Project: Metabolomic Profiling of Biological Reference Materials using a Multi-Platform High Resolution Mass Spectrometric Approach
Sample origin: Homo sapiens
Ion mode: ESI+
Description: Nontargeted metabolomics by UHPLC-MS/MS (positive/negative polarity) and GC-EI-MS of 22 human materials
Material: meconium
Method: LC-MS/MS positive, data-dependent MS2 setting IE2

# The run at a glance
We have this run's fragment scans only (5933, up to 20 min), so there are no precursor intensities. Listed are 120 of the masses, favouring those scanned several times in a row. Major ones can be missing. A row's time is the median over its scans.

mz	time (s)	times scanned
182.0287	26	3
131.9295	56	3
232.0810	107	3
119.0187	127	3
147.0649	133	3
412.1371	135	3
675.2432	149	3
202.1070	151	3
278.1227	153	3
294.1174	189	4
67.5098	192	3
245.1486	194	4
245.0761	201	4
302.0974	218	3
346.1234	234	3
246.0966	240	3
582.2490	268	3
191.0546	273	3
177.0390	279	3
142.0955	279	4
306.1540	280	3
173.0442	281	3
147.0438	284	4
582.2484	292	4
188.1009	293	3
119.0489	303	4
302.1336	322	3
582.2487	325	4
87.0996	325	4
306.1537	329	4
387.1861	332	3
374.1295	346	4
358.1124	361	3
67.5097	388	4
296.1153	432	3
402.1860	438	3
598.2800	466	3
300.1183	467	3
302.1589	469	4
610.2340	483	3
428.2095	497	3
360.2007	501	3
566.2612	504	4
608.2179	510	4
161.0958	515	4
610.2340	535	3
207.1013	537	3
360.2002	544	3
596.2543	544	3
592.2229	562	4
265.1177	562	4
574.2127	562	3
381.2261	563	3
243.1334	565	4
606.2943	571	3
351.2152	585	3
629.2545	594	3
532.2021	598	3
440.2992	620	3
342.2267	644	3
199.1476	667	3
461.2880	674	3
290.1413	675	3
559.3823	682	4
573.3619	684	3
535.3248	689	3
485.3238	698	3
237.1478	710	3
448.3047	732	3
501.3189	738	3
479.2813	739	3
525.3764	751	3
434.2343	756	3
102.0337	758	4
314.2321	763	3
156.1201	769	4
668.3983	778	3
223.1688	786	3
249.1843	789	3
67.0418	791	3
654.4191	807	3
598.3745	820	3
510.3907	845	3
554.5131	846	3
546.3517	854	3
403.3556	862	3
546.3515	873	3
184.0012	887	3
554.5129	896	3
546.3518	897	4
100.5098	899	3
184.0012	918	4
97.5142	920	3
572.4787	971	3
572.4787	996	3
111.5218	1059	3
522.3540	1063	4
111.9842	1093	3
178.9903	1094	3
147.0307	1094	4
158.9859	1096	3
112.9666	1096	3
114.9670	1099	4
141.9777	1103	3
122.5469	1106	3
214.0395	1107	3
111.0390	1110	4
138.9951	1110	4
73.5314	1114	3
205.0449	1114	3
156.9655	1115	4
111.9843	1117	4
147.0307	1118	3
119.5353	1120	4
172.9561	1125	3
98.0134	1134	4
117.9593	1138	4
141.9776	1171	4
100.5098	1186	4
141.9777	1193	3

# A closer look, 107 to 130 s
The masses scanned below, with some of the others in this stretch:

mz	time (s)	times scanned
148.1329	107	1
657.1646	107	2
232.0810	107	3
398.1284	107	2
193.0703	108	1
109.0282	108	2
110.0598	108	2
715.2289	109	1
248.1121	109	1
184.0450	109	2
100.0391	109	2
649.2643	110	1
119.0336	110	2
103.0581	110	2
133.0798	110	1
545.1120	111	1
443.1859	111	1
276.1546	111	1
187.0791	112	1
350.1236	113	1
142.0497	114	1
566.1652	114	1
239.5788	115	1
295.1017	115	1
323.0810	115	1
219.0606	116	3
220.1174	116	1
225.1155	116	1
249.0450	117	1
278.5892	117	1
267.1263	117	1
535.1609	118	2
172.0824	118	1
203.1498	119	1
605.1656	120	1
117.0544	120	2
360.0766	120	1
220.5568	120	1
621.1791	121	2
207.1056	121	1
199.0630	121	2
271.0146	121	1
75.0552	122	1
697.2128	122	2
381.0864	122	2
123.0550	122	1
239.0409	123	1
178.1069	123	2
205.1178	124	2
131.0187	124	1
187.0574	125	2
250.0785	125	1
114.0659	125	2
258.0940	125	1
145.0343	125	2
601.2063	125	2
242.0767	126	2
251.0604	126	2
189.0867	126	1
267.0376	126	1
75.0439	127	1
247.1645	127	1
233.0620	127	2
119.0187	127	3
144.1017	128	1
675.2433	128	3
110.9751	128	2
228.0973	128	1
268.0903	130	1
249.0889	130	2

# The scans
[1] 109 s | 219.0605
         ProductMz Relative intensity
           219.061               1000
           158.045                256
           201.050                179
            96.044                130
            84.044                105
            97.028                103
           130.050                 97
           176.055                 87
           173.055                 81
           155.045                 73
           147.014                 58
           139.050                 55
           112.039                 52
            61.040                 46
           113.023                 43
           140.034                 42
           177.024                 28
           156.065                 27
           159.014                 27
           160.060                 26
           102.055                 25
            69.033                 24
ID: Likely formula C7H10N2O6 ([M+H]+, ion C7H11N2O6+).
Structure candidates for C7H10N2O6 [M+H]+, most likely first:
6,7,8,9-tetrahydroxy-1,3-diazaspiro[4.4]nonane-2,4-dione, O=C1NC(=O)C2(N1)C(O)C(O)C(O)C2O 5%
8,9,10-trihydroxy-6-oxa-1,3-diazaspiro[4.5]decane-2,4-dione, O=C1NC(=O)C2(N1)OCC(O)C(O)C2O 4%
6,7,10-trihydroxy-8-oxa-1,3-diazaspiro[4.5]decane-2,4-dione, O=C1NC(=O)C2(N1)C(O)COC(O)C2O 3%
none of these 88%
Fragment ions:
69.033: C4H5O+ loss of C3H6N2O5
84.044: C4H6NO+ loss of C3H5NO5
96.044: C5H6NO+ loss of C2H5NO5
97.028: C5H5O2+ loss of C2H6N2O4
102.055: C4H8NO2+ loss of C3H3NO4
112.039: C5H6NO2+ loss of C2H5NO4
113.023: C5H5O3+ loss of C2H6N2O3
130.050: C5H8NO3+ loss of C2H3NO3
139.050: C6H7N2O2+ loss of CH4O4
140.034: C6H6NO3+ loss of CH5NO3
155.045: C6H7N2O3+ loss of CH2O2 + H2O
158.045: C6H8NO4+ loss of CH3NO2
160.060: C6H10NO4+ loss of CHNO2
173.055: C6H9N2O4+ loss of CH2O2
176.055: C6H10NO5+ loss of HNCO
201.050: C7H9N2O5+ loss of H2O
219.061: C7H11N2O6+ (precursor)

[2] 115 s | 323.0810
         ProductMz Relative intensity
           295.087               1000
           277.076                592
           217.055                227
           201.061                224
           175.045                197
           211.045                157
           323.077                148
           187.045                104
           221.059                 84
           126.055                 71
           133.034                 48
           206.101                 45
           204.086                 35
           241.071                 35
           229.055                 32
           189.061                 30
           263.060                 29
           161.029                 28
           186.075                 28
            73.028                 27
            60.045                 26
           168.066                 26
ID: Neutral losses: CO to 295.087, CH2O2 to 277.076. By mass alone: 126.055 C6H8NO2+.

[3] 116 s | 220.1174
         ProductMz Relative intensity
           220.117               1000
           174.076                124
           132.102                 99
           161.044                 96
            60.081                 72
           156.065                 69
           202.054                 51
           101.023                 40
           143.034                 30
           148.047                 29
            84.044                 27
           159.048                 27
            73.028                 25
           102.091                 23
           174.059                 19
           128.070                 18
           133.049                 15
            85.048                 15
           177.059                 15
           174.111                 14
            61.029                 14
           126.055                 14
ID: The ion is C9H18NO5+.
Fragment ions:
60.081: C3H10N+ loss of C6H8O5
61.029: C2H5O2+ loss of C7H13NO3
73.028: C3H5O2+ loss of C6H13NO3
84.044: C4H6NO+ loss of C5H12O4
101.023: C4H5O3+ loss of C5H13NO2
102.091: C5H12NO+ loss of C4H6O4
126.055: C6H8NO2+
128.070: C6H10NO2+ loss of C3H8O3
132.102: C6H14NO2+ loss of C3H4O3
133.049: C5H9O4+ loss of C4H9NO
143.034: C6H7O4+
156.065: C7H10NO3+
161.044: C6H9O5+ loss of C3H9N
174.076: C7H12NO4+ loss of C2H6O
220.117: C9H18NO5+ (precursor)

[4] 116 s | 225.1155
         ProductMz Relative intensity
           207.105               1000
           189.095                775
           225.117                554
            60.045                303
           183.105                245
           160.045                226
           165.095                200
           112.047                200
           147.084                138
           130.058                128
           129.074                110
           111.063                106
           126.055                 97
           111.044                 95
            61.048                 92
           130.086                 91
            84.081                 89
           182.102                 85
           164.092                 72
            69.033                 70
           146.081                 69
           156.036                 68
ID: The ion is C8H18NO6+. The selected precursor is its M+1 isotope peak.

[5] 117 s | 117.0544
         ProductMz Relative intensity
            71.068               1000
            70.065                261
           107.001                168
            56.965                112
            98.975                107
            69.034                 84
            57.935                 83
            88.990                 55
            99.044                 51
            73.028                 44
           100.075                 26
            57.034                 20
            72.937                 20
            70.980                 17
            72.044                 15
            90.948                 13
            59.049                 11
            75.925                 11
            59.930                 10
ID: By mass alone: 99.044 C5H7O2+, 69.034 C4H5O+.

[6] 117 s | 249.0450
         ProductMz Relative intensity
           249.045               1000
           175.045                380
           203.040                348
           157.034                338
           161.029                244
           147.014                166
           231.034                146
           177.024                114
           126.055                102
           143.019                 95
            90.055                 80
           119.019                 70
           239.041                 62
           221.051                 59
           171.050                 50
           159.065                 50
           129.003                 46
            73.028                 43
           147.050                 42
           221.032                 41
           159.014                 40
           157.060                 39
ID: Neutral losses: H2O to 231.034, CO to 221.051, CH2O2 to 203.040, C2H2O3 to 175.045.

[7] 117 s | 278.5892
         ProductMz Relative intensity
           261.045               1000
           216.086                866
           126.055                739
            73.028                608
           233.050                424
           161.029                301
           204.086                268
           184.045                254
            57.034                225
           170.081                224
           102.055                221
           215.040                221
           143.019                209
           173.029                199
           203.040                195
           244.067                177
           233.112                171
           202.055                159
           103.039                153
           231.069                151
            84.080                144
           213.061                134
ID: By mass alone: 73.028 C3H5O2+, 57.034 C3H5O+.

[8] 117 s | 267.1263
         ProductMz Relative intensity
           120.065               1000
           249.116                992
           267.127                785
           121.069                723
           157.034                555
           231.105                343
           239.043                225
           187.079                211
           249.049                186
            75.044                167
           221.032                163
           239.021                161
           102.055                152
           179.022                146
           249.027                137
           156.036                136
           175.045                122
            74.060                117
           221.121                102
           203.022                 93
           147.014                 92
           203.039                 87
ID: Neutral losses: H2O to 249.116, 2 H2O to 231.105, CH2O2 to 221.121, C6H10O4 to 121.069. By mass alone: 75.044 C3H7O2+, 74.060 C3H8NO+.

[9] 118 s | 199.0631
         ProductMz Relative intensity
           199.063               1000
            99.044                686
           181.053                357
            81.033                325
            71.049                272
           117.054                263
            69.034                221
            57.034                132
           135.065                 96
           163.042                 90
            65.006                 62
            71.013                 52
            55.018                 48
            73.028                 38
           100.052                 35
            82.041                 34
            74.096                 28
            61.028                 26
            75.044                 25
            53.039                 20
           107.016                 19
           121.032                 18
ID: Ion formula probably C6H15O5S+.
Structure candidates for C6H14O5S [M+H]+, most likely first:
5-methylsulfanyloxypentane-1,2,3,4-tetrol, CSOCC(O)C(O)C(O)CO 19%
CS(=O)CC(O)C(O)C(O)CO (in silico) 11%
none of these 70%
Fragment ions:
55.018: C3H3O+
57.034: C3H5O+
65.006: CH5OS+ loss of C5H10O4
69.034: C4H5O+
71.013: C3H3O2+
71.049: C4H7O+
73.028: C3H5O2+
81.033: C5H5O+
99.044: C5H7O2+
117.054: C5H9O3+
135.065: C5H11O4+ loss of CH4OS
163.042: C6H11O3S+ loss of 2 H2O
181.053: C6H13O4S+ loss of H2O
199.063: C6H15O5S+ (precursor)

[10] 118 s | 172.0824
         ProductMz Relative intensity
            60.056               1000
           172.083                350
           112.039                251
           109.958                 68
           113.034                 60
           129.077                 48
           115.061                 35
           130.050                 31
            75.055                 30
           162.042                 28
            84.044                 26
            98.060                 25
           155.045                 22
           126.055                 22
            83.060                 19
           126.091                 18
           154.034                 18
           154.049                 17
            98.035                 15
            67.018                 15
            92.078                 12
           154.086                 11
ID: Likely formula C5H9N5O2 ([M+H]+, ion C5H10N5O2+).
Fragment ions:
113.034: C4H5N2O2+ loss of CH5N3
129.077: C4H9N4O+ loss of HNCO
172.083: C5H10N5O2+ (precursor)

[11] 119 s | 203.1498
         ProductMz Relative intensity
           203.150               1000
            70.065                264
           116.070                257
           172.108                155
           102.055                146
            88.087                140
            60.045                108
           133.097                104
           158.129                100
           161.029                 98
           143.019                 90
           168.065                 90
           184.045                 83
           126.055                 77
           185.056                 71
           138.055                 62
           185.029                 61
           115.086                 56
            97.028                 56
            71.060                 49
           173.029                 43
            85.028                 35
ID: Tentatively Symmetric dimethylarginine, CN=C(NC)NCCCC(N)C(=O)O (C8H18N4O2, [M+H]+). Class: Carboxylic acids and derivatives.
Structure candidates for C8H18N4O2 [M+H]+, most likely first:
Symmetric dimethylarginine, CN=C(NC)NCCCC(N)C(=O)O 58%
N,N-dimethylarginine, [H]N=C(NCCCC(N)C(=O)O)N(C)C 7%
none of these 35%
Fragment ions:
60.045: C2H6NO+ loss of C6H13N3O
70.065: C4H8N+ loss of C4H11N3O2
71.060: C3H7N2+ loss of C5H12N2O2
85.028: C4H5O2+ loss of C4H14N4
88.087: C3H10N3+ loss of C5H9NO2
97.028: C5H5O2+
102.055: C4H8NO2+ loss of C4H11N3
115.086: C5H11N2O+ loss of C3H8N2O
116.070: C5H10NO2+ loss of C3H9N3
133.097: C5H13N2O2+ loss of C3H6N2
158.129: C7H16N3O+ loss of CH3NO
172.108: C7H14N3O2+ loss of CH5N
203.150: C8H19N4O2+ (precursor)

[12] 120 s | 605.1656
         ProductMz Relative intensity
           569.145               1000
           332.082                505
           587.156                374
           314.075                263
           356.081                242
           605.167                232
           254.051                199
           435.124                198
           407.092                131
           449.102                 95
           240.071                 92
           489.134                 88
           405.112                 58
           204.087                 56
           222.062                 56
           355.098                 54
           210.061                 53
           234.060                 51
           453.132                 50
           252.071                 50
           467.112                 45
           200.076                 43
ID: Neutral losses: H2O to 587.156, 2 H2O to 569.145.

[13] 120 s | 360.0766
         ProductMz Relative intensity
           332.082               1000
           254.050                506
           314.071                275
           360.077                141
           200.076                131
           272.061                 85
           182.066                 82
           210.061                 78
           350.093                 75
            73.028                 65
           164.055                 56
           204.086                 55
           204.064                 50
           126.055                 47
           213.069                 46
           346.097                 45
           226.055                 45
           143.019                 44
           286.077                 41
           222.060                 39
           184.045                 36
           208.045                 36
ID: Neutral losses: CO to 332.082, CH2O2 to 314.071. By mass alone: 73.028 C3H5O2+.

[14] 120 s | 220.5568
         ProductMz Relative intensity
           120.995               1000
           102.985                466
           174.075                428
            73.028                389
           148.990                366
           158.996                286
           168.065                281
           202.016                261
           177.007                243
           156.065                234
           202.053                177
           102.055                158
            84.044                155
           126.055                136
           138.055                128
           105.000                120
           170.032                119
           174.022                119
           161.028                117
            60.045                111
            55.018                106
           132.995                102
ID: No annotation.

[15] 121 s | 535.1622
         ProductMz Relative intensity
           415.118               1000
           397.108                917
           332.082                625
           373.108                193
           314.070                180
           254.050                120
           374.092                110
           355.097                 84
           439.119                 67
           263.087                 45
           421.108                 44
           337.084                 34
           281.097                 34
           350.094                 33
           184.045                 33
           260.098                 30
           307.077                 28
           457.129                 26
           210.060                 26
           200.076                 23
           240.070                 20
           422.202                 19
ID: The ion is C20H32NaO15+. Another ion of the same compound would help confirm this.

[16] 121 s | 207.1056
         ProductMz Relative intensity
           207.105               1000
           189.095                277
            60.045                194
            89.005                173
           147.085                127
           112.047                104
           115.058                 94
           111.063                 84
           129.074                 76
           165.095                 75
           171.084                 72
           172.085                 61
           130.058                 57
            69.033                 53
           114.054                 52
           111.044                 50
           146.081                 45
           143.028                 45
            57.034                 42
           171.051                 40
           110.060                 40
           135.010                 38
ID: The ion is C8H16NO5+. The selected precursor is its M+1 isotope peak.

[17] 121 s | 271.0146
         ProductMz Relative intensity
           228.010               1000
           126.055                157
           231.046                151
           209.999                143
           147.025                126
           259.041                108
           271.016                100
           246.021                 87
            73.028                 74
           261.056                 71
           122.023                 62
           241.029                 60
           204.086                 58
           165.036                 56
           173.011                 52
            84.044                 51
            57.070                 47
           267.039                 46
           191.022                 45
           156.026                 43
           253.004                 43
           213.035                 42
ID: Neutral losses: HNCO to 228.010. By mass alone: 84.044 C4H6NO+.

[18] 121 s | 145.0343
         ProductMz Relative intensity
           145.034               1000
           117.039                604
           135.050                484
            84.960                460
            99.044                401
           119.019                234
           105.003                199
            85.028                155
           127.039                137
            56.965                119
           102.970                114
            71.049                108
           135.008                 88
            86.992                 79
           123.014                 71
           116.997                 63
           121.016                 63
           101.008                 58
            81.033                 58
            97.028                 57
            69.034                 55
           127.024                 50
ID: Neutral losses: CO to 117.039.

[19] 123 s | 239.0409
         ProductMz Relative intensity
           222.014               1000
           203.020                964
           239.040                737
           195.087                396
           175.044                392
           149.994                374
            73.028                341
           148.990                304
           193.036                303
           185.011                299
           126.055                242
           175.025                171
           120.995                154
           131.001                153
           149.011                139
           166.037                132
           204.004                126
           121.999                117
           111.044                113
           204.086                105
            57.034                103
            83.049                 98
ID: Ion formula probably C8H7N4O5+.
Fragment ions:
83.049: C5H7O+ loss of C3N4O4
111.044: C6H7O2+ loss of C2N4O3
121.999: C4N3O2+ loss of C4H7NO3
166.037: C7H6N2O3+•
193.036: C7H5N4O3+ loss of CH2O2
239.040: C8H7N4O5+ (precursor)

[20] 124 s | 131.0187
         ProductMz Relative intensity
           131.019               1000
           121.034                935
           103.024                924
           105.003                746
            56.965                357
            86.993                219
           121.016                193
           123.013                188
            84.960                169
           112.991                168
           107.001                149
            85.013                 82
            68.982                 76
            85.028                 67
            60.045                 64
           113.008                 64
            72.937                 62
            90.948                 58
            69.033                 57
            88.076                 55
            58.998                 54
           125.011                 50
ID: Probably not a sample metabolite as such: magnesium adduct ion, MgC3H7O4+.

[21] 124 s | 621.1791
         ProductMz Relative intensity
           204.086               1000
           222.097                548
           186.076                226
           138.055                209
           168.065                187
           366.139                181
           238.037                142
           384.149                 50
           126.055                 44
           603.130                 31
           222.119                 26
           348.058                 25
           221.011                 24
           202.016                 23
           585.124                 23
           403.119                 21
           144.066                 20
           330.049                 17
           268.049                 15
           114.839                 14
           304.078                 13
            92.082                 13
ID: By mass alone: 168.065 C8H10NO3+, 138.055 C7H8NO2+.

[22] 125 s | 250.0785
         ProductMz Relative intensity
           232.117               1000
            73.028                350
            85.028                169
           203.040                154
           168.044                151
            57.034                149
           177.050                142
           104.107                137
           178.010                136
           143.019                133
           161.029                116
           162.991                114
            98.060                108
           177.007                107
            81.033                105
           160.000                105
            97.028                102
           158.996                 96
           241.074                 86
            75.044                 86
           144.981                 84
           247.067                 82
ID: By mass alone: 98.060 C5H8NO+, 97.028 C5H5O2+, 85.028 C4H5O2+, 81.033 C5H5O+, 75.044 C3H7O2+, 73.028 C3H5O2+, 57.034 C3H5O+.

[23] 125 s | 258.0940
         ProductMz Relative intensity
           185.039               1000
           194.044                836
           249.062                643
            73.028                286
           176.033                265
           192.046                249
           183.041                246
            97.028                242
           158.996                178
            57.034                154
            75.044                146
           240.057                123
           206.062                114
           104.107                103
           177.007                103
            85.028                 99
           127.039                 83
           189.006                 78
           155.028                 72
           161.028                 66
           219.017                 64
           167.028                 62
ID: By mass alone: 104.107 C5H14NO+, 85.028 C4H5O2+, 75.044 C3H7O2+, 73.028 C3H5O2+, 57.034 C3H5O+.

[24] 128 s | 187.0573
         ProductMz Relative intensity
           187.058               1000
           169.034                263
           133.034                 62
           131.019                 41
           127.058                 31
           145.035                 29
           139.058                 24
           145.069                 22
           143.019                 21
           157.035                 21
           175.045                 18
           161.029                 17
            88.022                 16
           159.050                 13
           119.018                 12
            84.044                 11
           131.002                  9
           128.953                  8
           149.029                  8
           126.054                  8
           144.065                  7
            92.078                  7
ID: The ion is C6H12NaO5+. Another ion of the same compound would help confirm this.

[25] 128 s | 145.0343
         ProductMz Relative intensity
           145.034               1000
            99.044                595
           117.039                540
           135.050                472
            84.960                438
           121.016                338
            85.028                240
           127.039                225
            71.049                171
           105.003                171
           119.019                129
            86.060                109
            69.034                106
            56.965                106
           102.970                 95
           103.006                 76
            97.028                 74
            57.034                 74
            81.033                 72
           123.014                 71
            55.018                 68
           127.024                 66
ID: Neutral losses: H2O to 127.024, CO to 117.039.

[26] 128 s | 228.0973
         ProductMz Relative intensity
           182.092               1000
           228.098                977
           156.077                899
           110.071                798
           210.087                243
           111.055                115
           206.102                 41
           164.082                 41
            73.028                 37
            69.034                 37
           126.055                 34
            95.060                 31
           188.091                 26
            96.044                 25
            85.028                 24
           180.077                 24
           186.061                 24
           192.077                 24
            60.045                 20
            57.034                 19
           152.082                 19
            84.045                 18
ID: Likely 2-(1-carboxyethylamino)-3-(1H-imidazol-5-yl)propanoic acid, CC(NC(Cc1cnc[nH]1)C(=O)O)C(=O)O or a close isomer (C9H13N3O4, [M+H]+). Class: Carboxylic acids and derivatives.
Fragment ions:
110.071: C5H8N3+ loss of C4H6O4
111.055: C5H7N2O+ loss of C4H7NO3
156.077: C6H10N3O2+ loss of C3H4O2
164.082: C8H10N3O+ loss of CH2O2 + H2O
182.092: C8H12N3O2+ loss of CH2O2
210.087: C9H12N3O3+ loss of H2O
228.098: C9H14N3O4+ (precursor)

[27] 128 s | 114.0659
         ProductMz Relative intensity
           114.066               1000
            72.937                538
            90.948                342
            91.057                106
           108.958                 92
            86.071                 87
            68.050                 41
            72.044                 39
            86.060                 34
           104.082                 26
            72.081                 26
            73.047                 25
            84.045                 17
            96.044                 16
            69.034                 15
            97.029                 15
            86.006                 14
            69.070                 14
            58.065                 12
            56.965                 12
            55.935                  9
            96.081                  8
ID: The ion is C4H8N3O+. A better scan would help confirm this.

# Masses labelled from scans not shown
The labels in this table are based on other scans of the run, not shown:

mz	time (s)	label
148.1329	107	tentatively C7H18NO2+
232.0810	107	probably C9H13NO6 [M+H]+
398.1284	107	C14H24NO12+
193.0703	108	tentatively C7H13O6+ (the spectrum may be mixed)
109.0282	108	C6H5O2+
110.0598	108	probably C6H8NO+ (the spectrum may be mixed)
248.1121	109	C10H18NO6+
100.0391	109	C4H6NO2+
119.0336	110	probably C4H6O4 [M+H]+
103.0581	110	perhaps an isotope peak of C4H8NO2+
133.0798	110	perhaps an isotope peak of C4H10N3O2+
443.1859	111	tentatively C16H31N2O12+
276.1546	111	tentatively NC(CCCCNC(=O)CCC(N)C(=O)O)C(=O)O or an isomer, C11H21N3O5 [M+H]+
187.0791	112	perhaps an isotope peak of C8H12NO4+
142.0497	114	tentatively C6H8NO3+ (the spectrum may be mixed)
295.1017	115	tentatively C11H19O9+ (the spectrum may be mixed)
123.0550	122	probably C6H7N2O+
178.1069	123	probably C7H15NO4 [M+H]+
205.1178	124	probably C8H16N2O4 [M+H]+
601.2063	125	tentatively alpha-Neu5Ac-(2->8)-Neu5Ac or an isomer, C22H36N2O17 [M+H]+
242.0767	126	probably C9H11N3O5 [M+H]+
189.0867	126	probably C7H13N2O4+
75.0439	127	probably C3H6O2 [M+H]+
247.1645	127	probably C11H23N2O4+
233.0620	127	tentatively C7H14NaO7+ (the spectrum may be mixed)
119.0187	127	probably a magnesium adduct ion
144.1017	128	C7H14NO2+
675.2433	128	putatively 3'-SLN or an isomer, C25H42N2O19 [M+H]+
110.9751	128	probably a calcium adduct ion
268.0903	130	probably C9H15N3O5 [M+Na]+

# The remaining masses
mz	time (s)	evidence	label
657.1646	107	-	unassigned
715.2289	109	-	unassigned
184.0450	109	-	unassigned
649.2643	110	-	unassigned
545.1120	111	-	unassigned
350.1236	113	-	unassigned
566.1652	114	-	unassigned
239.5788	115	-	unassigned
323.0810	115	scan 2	unassigned
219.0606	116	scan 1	probably C7H10N2O6 [M+H]+
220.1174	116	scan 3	C9H18NO5+
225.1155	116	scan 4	perhaps an isotope peak of C8H18NO6+
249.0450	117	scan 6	unassigned
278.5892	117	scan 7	unassigned
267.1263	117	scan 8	unassigned
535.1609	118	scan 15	probably C20H32NaO15+
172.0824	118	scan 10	probably C5H9N5O2 [M+H]+
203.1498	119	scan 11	tentatively Symmetric dimethylarginine, C8H18N4O2 [M+H]+
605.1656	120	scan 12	unassigned
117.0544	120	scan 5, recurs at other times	unassigned (perhaps background, or a peak's tail)
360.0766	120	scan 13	unassigned
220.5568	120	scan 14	unassigned
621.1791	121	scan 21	unassigned
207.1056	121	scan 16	perhaps an isotope peak of C8H16NO5+
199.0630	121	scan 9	tentatively C6H15O5S+
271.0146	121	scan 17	unassigned
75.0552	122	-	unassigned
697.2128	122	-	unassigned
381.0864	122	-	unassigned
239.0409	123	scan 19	tentatively C8H7N4O5+
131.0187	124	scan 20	probably a magnesium adduct ion
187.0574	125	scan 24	probably C6H12NaO5+
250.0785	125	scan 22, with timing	probably [M+Na]+ of the molecule that gives 228.0973 (C9H13N3O4)
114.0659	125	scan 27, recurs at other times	probably C4H8N3O+ (perhaps background, or a peak's tail)
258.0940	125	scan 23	unassigned
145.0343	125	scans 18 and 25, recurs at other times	unassigned (perhaps background, or a peak's tail)
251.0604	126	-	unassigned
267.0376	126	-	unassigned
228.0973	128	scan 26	likely 2-(1-carboxyethylamino)-3-(1H-imidazol-5-yl)propanoic acid or an isomer, C9H13N3O4 [M+H]+
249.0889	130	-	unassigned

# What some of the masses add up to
- At 128 s, 2 masses probably come from one molecule, likely 2-(1-carboxyethylamino)-3-(1H-imidazol-5-yl)propanoic acid or an isomer (C9H13N3O4): 228.0973 [M+H]+ and 250.0785 [M+Na]+.